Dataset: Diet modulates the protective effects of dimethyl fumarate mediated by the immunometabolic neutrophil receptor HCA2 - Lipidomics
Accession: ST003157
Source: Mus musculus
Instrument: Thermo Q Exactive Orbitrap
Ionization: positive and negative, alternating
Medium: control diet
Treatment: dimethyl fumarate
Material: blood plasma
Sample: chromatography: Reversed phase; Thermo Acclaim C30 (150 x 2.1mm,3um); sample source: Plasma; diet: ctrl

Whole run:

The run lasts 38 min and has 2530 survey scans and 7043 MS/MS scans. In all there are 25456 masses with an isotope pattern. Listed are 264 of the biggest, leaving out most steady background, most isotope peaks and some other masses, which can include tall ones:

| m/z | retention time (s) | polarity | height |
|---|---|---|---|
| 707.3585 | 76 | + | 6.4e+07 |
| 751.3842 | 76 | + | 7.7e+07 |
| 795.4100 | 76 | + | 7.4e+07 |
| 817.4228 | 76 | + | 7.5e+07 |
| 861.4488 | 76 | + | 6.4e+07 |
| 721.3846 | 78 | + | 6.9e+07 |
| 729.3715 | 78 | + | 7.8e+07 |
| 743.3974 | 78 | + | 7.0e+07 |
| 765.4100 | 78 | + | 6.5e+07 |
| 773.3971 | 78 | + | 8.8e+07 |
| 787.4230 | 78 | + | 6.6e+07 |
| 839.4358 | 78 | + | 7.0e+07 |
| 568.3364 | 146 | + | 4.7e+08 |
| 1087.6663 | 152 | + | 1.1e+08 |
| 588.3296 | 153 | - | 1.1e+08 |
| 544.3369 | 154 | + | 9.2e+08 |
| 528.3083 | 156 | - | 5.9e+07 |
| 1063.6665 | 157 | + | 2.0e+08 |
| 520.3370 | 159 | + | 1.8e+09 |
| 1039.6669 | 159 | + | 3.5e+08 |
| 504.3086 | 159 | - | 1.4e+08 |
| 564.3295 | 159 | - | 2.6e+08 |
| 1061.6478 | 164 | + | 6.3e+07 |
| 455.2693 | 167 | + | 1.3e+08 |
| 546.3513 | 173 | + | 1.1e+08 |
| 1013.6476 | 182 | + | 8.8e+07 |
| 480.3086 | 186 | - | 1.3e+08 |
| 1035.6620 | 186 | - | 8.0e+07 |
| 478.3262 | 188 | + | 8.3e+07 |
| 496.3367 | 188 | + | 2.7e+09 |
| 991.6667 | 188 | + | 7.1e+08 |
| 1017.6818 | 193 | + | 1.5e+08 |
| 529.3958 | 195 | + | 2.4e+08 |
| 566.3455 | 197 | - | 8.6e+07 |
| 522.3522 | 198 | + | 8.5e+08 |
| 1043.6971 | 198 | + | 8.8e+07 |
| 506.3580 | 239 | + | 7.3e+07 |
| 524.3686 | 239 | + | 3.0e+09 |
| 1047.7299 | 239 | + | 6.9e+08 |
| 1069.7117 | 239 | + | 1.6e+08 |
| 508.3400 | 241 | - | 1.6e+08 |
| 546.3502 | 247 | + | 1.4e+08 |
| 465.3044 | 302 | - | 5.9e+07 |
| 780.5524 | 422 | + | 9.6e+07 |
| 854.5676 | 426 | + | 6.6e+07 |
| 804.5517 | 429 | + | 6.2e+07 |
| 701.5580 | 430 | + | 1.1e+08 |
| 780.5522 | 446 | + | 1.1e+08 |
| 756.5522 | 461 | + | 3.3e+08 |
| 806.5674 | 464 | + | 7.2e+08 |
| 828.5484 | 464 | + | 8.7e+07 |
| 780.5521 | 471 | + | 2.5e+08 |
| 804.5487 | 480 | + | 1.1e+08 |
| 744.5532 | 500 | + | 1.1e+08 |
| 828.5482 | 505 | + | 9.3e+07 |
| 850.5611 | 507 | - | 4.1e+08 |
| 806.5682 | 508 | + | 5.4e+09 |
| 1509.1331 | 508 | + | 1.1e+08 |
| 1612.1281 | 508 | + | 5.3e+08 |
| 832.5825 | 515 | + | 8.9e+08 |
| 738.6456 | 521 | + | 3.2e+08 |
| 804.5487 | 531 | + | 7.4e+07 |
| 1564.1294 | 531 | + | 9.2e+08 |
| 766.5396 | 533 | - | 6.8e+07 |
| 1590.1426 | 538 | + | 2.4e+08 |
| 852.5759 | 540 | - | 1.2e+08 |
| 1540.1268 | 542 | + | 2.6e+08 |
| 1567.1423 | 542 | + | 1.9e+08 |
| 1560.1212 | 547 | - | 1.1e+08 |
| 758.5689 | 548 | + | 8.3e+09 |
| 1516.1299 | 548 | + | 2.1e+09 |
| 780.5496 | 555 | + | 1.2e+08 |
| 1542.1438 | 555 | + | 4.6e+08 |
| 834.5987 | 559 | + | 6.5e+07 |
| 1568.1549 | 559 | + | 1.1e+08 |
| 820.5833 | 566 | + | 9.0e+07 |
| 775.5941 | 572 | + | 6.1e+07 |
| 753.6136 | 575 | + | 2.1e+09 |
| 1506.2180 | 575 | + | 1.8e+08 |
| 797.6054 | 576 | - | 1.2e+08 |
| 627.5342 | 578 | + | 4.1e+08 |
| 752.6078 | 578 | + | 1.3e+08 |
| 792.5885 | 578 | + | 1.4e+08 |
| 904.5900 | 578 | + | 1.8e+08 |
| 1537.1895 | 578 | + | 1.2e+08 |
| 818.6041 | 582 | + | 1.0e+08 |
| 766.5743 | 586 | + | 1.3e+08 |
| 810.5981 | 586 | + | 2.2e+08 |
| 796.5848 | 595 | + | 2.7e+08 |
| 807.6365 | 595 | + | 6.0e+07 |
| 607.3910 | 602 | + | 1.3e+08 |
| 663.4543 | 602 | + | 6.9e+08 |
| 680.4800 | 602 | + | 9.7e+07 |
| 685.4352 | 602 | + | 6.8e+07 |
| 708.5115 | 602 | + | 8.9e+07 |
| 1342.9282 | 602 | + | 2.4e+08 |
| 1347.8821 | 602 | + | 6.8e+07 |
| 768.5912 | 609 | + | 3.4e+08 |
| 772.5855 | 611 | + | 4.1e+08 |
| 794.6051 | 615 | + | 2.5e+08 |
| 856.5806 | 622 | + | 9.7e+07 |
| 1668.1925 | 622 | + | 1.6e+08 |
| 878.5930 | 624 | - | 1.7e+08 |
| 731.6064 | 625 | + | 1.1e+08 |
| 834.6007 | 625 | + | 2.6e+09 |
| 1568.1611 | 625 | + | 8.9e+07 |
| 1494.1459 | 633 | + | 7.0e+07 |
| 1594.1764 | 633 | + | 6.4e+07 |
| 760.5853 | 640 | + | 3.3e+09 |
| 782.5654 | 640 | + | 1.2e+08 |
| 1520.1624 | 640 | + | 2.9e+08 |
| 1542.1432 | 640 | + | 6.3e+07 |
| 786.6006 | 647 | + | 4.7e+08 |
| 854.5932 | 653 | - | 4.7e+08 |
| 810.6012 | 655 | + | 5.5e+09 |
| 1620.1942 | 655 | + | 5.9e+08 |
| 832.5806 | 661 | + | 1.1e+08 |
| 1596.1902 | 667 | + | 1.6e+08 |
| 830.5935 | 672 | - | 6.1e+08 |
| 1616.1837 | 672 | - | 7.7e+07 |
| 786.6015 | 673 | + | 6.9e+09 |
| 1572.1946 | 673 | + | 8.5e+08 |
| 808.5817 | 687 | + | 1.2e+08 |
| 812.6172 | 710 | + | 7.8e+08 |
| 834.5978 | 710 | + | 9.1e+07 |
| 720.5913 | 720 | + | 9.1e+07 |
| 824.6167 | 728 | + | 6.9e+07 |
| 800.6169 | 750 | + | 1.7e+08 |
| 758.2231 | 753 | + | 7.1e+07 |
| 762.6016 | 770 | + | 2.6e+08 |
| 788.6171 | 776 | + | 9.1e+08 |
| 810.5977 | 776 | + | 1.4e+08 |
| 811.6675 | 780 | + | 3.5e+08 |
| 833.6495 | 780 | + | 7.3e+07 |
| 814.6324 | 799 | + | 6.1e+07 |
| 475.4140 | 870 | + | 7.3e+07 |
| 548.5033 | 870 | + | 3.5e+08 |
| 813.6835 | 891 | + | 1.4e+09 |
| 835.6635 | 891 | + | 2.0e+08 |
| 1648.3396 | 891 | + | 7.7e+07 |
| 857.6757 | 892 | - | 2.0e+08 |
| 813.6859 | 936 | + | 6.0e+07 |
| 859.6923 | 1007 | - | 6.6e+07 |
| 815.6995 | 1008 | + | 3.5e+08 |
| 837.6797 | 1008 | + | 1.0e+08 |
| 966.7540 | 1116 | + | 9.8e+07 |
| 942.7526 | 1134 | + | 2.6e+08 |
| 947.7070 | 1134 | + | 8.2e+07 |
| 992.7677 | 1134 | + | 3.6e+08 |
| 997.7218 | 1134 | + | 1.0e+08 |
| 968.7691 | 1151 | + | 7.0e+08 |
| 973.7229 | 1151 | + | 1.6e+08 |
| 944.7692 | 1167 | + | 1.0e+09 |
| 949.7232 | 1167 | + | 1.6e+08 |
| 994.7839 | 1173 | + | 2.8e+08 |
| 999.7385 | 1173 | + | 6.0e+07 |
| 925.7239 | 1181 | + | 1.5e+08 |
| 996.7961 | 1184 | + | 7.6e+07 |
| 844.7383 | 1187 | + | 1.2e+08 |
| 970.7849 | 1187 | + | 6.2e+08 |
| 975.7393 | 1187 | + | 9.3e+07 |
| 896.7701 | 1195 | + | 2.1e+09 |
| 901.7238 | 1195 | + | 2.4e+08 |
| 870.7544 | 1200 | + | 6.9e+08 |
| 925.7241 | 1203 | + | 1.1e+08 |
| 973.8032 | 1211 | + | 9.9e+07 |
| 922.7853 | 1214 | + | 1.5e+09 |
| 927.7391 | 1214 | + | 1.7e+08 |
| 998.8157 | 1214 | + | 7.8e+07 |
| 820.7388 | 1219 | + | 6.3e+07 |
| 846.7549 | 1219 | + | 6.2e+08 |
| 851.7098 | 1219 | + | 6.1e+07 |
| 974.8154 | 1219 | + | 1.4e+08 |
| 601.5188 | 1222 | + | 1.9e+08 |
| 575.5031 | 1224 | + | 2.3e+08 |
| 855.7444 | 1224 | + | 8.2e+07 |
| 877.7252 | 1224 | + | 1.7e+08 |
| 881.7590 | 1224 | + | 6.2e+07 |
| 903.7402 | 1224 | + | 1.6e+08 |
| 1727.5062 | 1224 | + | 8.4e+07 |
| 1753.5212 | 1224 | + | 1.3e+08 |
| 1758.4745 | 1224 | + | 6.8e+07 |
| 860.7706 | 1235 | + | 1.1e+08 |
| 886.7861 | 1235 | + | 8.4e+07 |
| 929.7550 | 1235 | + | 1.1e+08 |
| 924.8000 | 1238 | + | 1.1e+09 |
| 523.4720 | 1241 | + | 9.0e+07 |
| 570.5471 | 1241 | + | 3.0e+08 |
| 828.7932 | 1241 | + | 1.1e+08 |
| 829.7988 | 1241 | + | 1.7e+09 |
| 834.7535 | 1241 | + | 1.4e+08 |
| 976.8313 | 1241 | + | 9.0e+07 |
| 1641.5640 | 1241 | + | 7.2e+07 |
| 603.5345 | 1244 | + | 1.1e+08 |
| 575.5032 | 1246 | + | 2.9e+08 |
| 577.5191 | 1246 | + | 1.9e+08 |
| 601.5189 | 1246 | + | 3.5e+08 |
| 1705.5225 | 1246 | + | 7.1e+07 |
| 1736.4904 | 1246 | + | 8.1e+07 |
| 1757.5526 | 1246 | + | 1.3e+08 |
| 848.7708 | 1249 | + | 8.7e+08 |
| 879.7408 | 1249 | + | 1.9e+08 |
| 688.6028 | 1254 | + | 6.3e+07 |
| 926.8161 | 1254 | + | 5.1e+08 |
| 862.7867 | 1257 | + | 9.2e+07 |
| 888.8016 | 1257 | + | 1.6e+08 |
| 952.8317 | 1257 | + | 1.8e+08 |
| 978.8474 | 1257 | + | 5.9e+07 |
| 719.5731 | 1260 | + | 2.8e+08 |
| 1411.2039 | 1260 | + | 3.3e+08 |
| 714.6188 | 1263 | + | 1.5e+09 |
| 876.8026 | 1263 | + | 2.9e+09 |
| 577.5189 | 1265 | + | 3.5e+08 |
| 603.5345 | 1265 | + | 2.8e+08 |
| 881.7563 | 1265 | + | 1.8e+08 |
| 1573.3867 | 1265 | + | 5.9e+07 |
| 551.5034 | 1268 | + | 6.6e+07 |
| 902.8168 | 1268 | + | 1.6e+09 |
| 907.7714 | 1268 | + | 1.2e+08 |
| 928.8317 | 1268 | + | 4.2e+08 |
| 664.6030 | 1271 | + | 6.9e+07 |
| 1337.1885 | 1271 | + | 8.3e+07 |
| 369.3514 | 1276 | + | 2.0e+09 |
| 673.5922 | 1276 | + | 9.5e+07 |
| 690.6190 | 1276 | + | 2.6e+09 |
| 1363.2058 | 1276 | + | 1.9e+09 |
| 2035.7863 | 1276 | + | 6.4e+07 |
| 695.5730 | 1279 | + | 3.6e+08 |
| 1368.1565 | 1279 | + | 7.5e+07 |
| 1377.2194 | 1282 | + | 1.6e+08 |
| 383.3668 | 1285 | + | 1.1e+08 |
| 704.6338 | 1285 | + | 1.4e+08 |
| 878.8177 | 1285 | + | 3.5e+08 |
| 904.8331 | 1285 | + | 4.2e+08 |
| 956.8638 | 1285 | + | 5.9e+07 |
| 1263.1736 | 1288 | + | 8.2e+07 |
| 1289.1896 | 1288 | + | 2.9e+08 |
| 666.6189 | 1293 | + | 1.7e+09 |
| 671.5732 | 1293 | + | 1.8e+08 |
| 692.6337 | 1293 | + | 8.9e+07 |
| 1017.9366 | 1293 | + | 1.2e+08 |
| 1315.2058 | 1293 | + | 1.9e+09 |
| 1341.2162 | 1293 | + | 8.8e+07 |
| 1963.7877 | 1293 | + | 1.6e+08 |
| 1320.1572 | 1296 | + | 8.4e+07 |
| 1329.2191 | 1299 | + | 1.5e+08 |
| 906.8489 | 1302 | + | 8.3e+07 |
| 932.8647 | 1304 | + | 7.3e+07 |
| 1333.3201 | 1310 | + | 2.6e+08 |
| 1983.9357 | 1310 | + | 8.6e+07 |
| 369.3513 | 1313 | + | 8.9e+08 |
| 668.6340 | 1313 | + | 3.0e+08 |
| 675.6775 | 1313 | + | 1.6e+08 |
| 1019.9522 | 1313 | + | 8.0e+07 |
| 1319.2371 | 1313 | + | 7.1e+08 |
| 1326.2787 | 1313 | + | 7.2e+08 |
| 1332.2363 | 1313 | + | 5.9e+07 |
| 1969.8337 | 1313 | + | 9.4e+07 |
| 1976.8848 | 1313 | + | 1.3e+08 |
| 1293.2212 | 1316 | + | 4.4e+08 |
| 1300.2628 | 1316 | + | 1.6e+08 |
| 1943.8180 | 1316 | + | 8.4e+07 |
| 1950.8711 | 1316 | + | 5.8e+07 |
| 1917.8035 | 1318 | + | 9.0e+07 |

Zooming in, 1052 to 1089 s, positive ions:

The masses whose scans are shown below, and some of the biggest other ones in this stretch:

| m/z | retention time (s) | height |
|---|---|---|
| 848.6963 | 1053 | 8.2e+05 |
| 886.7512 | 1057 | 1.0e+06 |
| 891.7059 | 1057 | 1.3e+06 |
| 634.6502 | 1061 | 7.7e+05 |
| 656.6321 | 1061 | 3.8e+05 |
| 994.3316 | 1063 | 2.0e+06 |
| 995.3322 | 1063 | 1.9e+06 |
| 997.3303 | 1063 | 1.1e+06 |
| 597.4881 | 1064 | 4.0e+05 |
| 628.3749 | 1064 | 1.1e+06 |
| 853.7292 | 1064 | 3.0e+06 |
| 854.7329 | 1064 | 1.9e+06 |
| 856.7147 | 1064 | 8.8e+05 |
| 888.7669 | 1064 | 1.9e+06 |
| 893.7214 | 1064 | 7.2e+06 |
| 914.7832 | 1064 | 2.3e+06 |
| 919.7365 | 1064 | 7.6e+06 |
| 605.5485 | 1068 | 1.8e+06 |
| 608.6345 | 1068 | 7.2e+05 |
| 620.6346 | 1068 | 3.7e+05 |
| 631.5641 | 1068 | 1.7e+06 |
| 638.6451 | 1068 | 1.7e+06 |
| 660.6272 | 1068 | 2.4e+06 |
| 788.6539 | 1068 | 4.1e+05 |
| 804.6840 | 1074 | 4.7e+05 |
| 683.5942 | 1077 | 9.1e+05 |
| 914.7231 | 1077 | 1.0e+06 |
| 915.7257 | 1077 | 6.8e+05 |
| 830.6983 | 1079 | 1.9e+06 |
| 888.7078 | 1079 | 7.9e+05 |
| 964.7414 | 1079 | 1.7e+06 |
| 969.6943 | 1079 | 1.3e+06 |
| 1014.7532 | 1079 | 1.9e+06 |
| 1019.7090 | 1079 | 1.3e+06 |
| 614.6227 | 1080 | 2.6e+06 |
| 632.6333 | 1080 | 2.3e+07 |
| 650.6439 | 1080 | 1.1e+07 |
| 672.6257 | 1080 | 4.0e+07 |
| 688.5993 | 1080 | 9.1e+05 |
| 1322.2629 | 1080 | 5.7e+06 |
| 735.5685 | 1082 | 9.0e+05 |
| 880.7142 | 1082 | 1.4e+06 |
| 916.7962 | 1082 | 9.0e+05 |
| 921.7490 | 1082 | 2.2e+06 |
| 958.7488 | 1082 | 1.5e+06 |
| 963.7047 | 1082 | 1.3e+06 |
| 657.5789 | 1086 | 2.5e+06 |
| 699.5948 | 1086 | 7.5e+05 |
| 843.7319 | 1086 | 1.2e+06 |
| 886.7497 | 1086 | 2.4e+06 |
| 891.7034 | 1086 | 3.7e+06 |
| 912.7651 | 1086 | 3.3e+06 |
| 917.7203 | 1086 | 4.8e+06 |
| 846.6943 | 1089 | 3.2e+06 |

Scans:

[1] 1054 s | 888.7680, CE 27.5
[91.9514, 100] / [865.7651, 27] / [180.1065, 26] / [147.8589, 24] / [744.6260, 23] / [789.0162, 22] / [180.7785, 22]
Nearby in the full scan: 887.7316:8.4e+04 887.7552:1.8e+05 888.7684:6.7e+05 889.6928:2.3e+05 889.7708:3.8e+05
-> Best ion formula, uncertain: C55H102NO7+. Another ion of the same compound would help confirm this. Some main peaks are unassigned, so the spectrum may be mixed.

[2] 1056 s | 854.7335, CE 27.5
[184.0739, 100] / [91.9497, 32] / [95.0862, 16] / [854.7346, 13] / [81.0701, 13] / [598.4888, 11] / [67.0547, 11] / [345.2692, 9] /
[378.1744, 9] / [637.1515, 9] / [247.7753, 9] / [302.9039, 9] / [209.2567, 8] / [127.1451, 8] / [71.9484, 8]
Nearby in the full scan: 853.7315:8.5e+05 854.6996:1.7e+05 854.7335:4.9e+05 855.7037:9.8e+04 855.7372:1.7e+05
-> Fragments with one fitting formula: 95.0862 C7H11+, 81.0701 C6H9+, 67.0547 C5H7+. No formula scored well. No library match.

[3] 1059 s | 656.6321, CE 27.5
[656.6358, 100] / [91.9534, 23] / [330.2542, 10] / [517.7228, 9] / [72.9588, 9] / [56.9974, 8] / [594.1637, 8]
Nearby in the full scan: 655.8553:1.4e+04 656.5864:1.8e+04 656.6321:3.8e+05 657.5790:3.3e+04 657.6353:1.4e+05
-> Ion formula C42H83NNaO2+; adduct and structure open. Another ion of the same compound would help confirm this.

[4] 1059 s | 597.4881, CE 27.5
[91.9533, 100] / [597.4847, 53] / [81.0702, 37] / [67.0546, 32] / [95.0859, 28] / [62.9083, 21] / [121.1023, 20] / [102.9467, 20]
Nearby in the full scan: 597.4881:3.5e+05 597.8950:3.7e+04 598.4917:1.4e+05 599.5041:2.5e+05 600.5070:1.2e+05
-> Best ion formula, uncertain: C39H65O4+.

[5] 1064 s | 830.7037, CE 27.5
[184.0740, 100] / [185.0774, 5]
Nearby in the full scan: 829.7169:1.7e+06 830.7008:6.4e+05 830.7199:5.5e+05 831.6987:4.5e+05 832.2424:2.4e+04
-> ether phosphatidylcholine; PC O-40:1; C48H96NO7P; [M+H]+.
Assigned peaks: 184.0740 C5H15NO4P+

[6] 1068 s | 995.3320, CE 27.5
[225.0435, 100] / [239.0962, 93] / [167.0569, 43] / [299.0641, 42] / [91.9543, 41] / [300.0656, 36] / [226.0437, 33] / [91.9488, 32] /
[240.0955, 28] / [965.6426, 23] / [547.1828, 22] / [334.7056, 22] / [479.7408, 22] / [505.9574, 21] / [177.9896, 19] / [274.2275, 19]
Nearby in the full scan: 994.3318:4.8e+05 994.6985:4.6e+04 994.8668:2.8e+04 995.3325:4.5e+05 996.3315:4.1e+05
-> Reads as siloxane background ion. This scan alone may not settle the call.

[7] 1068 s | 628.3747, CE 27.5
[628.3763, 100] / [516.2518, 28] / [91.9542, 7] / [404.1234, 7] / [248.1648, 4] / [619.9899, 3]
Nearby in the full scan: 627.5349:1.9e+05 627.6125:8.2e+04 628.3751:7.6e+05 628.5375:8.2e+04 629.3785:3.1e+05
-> [M+H]+ of C38H49N3O5: Bemotrizinol, CCCCC(CC)COc1ccc(-c2nc(-c3ccc(OC)cc3)nc(-c3ccc(OCC(CC)CCCC)cc3O)n2)c(O)c1, or an isomer much like it.
Ranked candidates for C38H49N3O5 [M+H]+: Bemotrizinol, CCCCC(CC)COc1ccc(-c2nc(-c3ccc(OC)cc3)nc(-c3ccc(OCC(CC)CCCC)cc3O)n2)c(O)c1 48% | CCCCCC(CC)Oc1ccc(-c2nc(-c3ccc(OC)cc3)nc(-c3ccc(OCC(CC)CCCC)cc3O)n2)c(O)c1 11% | CCCCC(CC)COc1cc(O)cc(-c2nc(-c3ccc(OC)cc3)nc(-c3ccc(OCC(CC)CCCC)cc3O)n2)c1 4% | CCC(CC)CC(C)Oc1ccc(-c2nc(-c3ccc(OC)cc3)nc(-c3ccc(OC(C)CC(CC)CC)cc3O)n2)c(O)c1 3% | other 34%
Assigned peaks: 628.3763 C38H50N3O5+ (precursor) | 516.2518 C30H34N3O5+ (loss of C8H16) | 404.1234 C22H18N3O5+ | 248.1648 C15H22NO2+

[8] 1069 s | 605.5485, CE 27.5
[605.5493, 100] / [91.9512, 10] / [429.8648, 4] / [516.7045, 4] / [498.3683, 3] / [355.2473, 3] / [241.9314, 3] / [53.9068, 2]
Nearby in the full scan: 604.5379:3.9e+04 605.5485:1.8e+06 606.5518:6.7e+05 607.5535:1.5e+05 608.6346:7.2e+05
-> Reads as inorganic or metal-containing ion.

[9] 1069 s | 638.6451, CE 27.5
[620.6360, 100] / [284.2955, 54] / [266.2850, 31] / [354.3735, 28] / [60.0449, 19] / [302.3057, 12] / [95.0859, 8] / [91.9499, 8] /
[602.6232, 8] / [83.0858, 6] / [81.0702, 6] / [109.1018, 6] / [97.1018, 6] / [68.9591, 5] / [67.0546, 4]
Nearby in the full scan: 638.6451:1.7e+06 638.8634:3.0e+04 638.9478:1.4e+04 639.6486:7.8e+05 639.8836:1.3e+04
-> Likely the lipid Cer 41:0;O2 (C41H83NO3, [M+H]+).
Assigned peaks: 620.6360 C41H82NO2+ (loss of H2O) | 602.6232 C41H80NO+ (loss of 2 H2O) | 354.3735 C23H48NO+ | 302.3057 C18H40NO2+ | 284.2955 C18H38NO+ | 266.2850 C18H36N+ | 109.1018 C8H13+ | 97.1018 C7H13+ | 95.0859 C7H11+ | 83.0858 C6H11+ | 81.0702 C6H9+ | 60.0449 C2H6NO+

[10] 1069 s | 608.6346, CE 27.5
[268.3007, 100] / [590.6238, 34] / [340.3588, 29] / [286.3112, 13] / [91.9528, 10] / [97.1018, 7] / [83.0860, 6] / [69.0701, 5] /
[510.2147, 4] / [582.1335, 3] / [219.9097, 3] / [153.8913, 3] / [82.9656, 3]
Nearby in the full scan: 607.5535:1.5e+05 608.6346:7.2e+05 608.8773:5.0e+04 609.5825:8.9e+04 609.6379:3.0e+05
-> Likely formula C40H81NO2 ([M+H]+, ion C40H82NO2+).
Assigned peaks: 590.6238 C40H80NO+ (loss of H2O) | 340.3588 C22H46NO+ | 286.3112 C18H40NO+ | 268.3007 C18H38N+ | 97.1018 C7H13+ | 83.0860 C6H11+ | 69.0701 C5H9+

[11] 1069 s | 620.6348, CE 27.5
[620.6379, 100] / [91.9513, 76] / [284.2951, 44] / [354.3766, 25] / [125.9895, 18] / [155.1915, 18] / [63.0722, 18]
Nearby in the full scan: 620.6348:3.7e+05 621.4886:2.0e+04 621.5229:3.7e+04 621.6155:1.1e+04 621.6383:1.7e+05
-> Comes out with scan 9, and together they fit one molecule, C41H83NO3, as [M+H]+ there and [M+H-H2O]+ here. So this ion is probably C41H82NO2+.

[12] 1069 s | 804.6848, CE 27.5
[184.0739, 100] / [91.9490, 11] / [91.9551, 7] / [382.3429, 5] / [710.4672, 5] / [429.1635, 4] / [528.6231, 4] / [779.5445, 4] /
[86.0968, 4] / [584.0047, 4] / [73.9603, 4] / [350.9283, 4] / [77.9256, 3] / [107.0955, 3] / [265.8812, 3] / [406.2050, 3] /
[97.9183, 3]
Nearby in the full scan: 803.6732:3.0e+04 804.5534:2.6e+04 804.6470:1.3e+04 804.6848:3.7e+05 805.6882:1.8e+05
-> ether phosphatidylcholine; PC O-38:0; C46H94NO7P; [M+H]+. Only the total of carbons and double bonds is known.
Assigned peaks: 184.0739 C5H15NO4P+ | 86.0968 C5H12N+

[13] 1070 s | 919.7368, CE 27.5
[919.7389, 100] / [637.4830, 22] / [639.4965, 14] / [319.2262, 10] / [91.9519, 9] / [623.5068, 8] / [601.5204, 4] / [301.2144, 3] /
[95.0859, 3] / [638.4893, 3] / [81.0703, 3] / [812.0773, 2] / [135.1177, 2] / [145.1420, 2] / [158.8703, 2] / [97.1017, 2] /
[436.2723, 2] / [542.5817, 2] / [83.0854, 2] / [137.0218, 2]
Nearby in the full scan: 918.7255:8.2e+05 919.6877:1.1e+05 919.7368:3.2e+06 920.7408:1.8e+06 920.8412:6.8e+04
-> Likely formula C57H100O7 ([M+Na]+, ion C57H100NaO7+).
Assigned peaks: 919.7389 C57H100NaO7+ (precursor) | 301.2144 C18H30NaO2+ | 137.0218 C5H6NaO3+ | 135.1177 C10H15+ | 97.1017 C7H13+ | 95.0859 C7H11+ | 83.0854 C6H11+ | 81.0703 C6H9+

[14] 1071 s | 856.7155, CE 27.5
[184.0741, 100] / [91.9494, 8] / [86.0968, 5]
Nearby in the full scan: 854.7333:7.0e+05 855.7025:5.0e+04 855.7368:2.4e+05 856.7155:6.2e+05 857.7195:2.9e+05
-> Lipid: PC O-42:2 (C50H98NO7P, [M+H]+). Only the total of carbons and double bonds is known.
Assigned peaks: 184.0741 C5H15NO4P+ | 86.0968 C5H12N+

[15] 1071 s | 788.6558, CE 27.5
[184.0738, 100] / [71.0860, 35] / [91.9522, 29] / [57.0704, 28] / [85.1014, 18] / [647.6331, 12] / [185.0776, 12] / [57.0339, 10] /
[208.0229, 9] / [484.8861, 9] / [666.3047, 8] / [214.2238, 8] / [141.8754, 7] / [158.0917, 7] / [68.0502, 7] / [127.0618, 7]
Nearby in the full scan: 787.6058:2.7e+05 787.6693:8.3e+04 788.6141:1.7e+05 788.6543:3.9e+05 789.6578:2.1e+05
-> Ion formula C45H91NO7P+; adduct and structure open. This scan alone may not settle the call.
Assigned peaks: 647.6331 C43H83O3+ (loss of C2H8NO4P) | 184.0738 C5H15NO4P+ | 85.1014 C6H13+ | 71.0860 C5H11+ | 68.0502 C4H6N+ | 57.0704 C4H9+ | 57.0339 C3H5O+

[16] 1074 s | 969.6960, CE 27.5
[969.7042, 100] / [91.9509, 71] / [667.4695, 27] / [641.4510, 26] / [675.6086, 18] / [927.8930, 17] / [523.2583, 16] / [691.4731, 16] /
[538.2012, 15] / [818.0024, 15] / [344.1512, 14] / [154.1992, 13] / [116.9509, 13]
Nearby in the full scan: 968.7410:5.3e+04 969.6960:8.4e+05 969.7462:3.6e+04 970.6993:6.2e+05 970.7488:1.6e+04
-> Ion formula C63H94NaO6+; adduct and structure open. Another ion of the same compound would help confirm this.

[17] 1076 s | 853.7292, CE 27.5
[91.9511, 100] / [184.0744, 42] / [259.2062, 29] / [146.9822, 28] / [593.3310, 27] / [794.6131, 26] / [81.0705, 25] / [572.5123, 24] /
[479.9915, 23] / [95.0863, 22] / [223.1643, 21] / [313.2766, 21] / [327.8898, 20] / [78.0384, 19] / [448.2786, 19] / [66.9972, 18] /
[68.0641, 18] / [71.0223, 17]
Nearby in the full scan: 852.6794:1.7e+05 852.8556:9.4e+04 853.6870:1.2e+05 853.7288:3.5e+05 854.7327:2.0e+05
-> Fragments with one fitting formula: 95.0863 C7H11+, 81.0705 C6H9+. No formula scored well. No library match.

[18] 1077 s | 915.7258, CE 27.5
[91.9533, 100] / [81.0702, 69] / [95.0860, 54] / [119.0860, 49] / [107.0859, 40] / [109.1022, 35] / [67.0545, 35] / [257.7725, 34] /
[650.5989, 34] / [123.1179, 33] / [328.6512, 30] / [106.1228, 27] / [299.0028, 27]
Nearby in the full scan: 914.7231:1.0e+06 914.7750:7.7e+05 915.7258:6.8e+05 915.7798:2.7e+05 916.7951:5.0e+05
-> Best ion formula, uncertain: C59H96NO6+. The selected precursor is its M+1 isotope peak.

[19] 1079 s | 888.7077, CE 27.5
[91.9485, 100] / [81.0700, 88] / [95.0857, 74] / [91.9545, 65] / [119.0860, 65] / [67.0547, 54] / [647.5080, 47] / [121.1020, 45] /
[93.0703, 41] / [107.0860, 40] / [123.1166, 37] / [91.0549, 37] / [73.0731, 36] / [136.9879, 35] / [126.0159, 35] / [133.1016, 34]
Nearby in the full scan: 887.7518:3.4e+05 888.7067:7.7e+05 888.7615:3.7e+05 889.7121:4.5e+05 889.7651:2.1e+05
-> Best ion formula, uncertain: C57H94NO6+. This scan alone may not settle the call.
Assigned peaks: 647.5080 C43H67O4+ | 133.1016 C10H13+ | 123.1166 C9H15+ | 121.1020 C9H13+ | 119.0860 C9H11+ | 107.0860 C8H11+ | 95.0857 C7H11+ | 93.0703 C7H9+ | 91.0549 C7H7+ | 81.0700 C6H9+ | 67.0547 C5H7+

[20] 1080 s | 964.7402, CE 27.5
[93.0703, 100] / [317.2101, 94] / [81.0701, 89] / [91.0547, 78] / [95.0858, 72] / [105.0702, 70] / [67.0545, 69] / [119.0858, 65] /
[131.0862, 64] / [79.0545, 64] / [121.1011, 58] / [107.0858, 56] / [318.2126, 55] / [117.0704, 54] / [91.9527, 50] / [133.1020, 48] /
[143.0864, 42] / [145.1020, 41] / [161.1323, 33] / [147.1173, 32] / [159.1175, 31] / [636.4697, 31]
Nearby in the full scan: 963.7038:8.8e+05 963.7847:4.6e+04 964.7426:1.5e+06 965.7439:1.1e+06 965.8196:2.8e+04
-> Best ion formula, uncertain: C63H98NO6+.
Assigned peaks: 317.2101 C20H29O3+ | 161.1323 C12H17+ | 159.1175 C12H15+ | 147.1173 C11H15+ | 145.1020 C11H13+ | 143.0864 C11H11+ | 133.1020 C10H13+ | 131.0862 C10H11+ | 121.1011 C9H13+ | 119.0858 C9H11+ | 117.0704 C9H9+ | 107.0858 C8H11+ | 105.0702 C8H9+ | 95.0858 C7H11+ | 93.0703 C7H9+ | 91.0547 C7H7+ | 81.0701 C6H9+ | 79.0545 C6H7+ | 67.0545 C5H7+

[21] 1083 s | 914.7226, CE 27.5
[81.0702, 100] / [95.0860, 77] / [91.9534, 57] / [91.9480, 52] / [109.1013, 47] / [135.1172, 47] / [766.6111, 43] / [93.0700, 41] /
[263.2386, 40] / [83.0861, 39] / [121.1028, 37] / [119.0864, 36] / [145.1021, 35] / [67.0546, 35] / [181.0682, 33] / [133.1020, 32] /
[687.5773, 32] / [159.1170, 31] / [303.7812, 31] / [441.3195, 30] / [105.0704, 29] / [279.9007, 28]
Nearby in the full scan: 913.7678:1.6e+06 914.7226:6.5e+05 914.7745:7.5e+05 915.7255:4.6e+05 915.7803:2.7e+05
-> Best ion formula, uncertain: C59H96NO6+. The spectrum may be mixed.
Assigned peaks: 766.6111 C52H80NO3+ (loss of C7H16O3) | 687.5773 C47H75O3+ | 263.2386 C18H31O+ | 159.1170 C12H15+ | 145.1021 C11H13+ | 135.1172 C10H15+ | 133.1020 C10H13+ | 119.0864 C9H11+ | 109.1013 C8H13+ | 105.0704 C8H9+ | 95.0860 C7H11+ | 93.0700 C7H9+ | 83.0861 C6H11+ | 81.0702 C6H9+ | 67.0546 C5H7+

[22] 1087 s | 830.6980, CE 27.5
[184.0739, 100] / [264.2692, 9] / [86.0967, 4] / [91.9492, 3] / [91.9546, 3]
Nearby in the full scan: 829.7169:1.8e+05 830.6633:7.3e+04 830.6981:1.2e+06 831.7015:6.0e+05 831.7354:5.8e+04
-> [M+H]+ of PC O-40:1, C48H96NO7P (rule-based lipid annotation).
Assigned peaks: 264.2692 C18H34N+ | 184.0739 C5H15NO4P+

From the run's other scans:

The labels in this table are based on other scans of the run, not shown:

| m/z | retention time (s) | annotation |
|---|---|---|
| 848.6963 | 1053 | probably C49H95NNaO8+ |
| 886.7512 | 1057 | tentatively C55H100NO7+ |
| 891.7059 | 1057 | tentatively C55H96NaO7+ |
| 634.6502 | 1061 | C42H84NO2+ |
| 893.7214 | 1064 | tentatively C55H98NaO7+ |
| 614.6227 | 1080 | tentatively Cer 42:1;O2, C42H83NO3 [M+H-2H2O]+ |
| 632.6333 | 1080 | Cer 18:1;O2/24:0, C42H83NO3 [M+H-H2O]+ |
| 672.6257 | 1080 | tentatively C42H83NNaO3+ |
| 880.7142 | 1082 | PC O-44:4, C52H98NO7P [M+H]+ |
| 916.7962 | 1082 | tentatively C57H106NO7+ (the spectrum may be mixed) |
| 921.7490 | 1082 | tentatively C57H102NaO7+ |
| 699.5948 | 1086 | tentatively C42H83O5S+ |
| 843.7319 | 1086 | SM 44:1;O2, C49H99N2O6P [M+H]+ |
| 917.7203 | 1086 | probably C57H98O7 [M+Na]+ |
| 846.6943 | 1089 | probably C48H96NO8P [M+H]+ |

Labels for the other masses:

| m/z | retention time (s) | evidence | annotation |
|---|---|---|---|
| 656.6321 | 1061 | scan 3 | probably C42H83NNaO2+ |
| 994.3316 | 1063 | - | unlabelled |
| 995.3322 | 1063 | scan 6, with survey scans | probably an isotope peak of 994.3316 |
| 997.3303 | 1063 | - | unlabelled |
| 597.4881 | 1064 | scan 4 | tentatively C39H65O4+ |
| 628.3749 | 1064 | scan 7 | Bemotrizinol or an isomer, C38H49N3O5 [M+H]+, usually a lab contaminant |
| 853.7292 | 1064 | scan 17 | unlabelled |
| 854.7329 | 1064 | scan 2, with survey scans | probably an isotope peak of 853.7292 |
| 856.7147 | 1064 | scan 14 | PC O-42:2, C50H98NO7P [M+H]+ |
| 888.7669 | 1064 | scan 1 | tentatively C55H102NO7+ (the spectrum may be mixed) |
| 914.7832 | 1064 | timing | probably [M+NH4]+ of the molecule that gives 919.7365 (C57H100O7) |
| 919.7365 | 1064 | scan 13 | probably C57H100O7 [M+Na]+ |
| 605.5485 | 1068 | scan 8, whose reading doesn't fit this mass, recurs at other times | unlabelled (perhaps background, or a peak's tail) |
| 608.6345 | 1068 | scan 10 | probably C40H81NO2 [M+H]+ |
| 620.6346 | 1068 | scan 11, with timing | probably [M+H-H2O]+ of the molecule that gives 638.6451 (likely Cer 41:0;O2) |
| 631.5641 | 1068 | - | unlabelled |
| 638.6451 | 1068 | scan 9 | likely Cer 41:0;O2, C41H83NO3 [M+H]+ |
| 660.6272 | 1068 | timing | probably [M+Na]+ of the molecule that gives 638.6451 (likely Cer 41:0;O2) |
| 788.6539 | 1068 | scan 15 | probably C45H91NO7P+ |
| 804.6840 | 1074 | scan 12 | PC O-38:0, C46H94NO7P [M+H]+ |
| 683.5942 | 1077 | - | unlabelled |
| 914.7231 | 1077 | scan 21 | tentatively C59H96NO6+ (the spectrum may be mixed) |
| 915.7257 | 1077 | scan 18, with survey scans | probably an isotope peak of 914.7231 |
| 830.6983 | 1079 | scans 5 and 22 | PC O-40:1, C48H96NO7P [M+H]+ |
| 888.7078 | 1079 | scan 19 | tentatively C57H94NO6+ |
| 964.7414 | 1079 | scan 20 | tentatively C63H98NO6+ |
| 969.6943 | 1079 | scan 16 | probably C63H94NaO6+ |
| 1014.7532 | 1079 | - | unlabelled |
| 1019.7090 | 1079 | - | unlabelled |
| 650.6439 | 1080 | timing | probably [M+H]+ of the molecule that gives 672.6257 (tentatively C42H83NO3) |
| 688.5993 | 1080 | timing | probably [M+K]+ of the molecule that gives 672.6257 (tentatively C42H83NO3) |
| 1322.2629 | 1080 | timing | probably [2M+Na]+ of the molecule that gives 632.6333 (Cer 18:1;O2/24:0) |
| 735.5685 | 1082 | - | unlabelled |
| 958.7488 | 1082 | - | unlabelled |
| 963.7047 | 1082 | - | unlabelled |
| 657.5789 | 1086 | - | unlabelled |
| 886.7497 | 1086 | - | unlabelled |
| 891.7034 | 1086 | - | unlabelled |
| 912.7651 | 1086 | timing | probably [M+NH4]+ of the molecule that gives 917.7203 (C57H98O7) |

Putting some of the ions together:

- At 1064 s, 2 masses probably come from one molecule, C57H100O7: 919.7365 [M+Na]+ and 914.7832 [M+NH4]+.
- At 1068 s, 3 masses probably come from one molecule, likely Cer 41:0;O2 (C41H83NO3): 638.6451 [M+H]+, 660.6272 [M+Na]+ and 620.6346 [M+H-H2O]+.
- At 1080 s, 2 masses probably come from one molecule, Cer 18:1;O2/24:0 (C42H83NO3): 632.6333 [M+H-H2O]+ and 1322.2629 [2M+Na]+.
- At 1080 s, 3 masses probably come from one molecule, C42H83NO3: 672.6257 [M+Na]+, 650.6439 [M+H]+ and 688.5993 [M+K]+.
- At 1086 s, 2 masses probably come from one molecule, C57H98O7: 917.7203 [M+Na]+ and 912.7651 [M+NH4]+.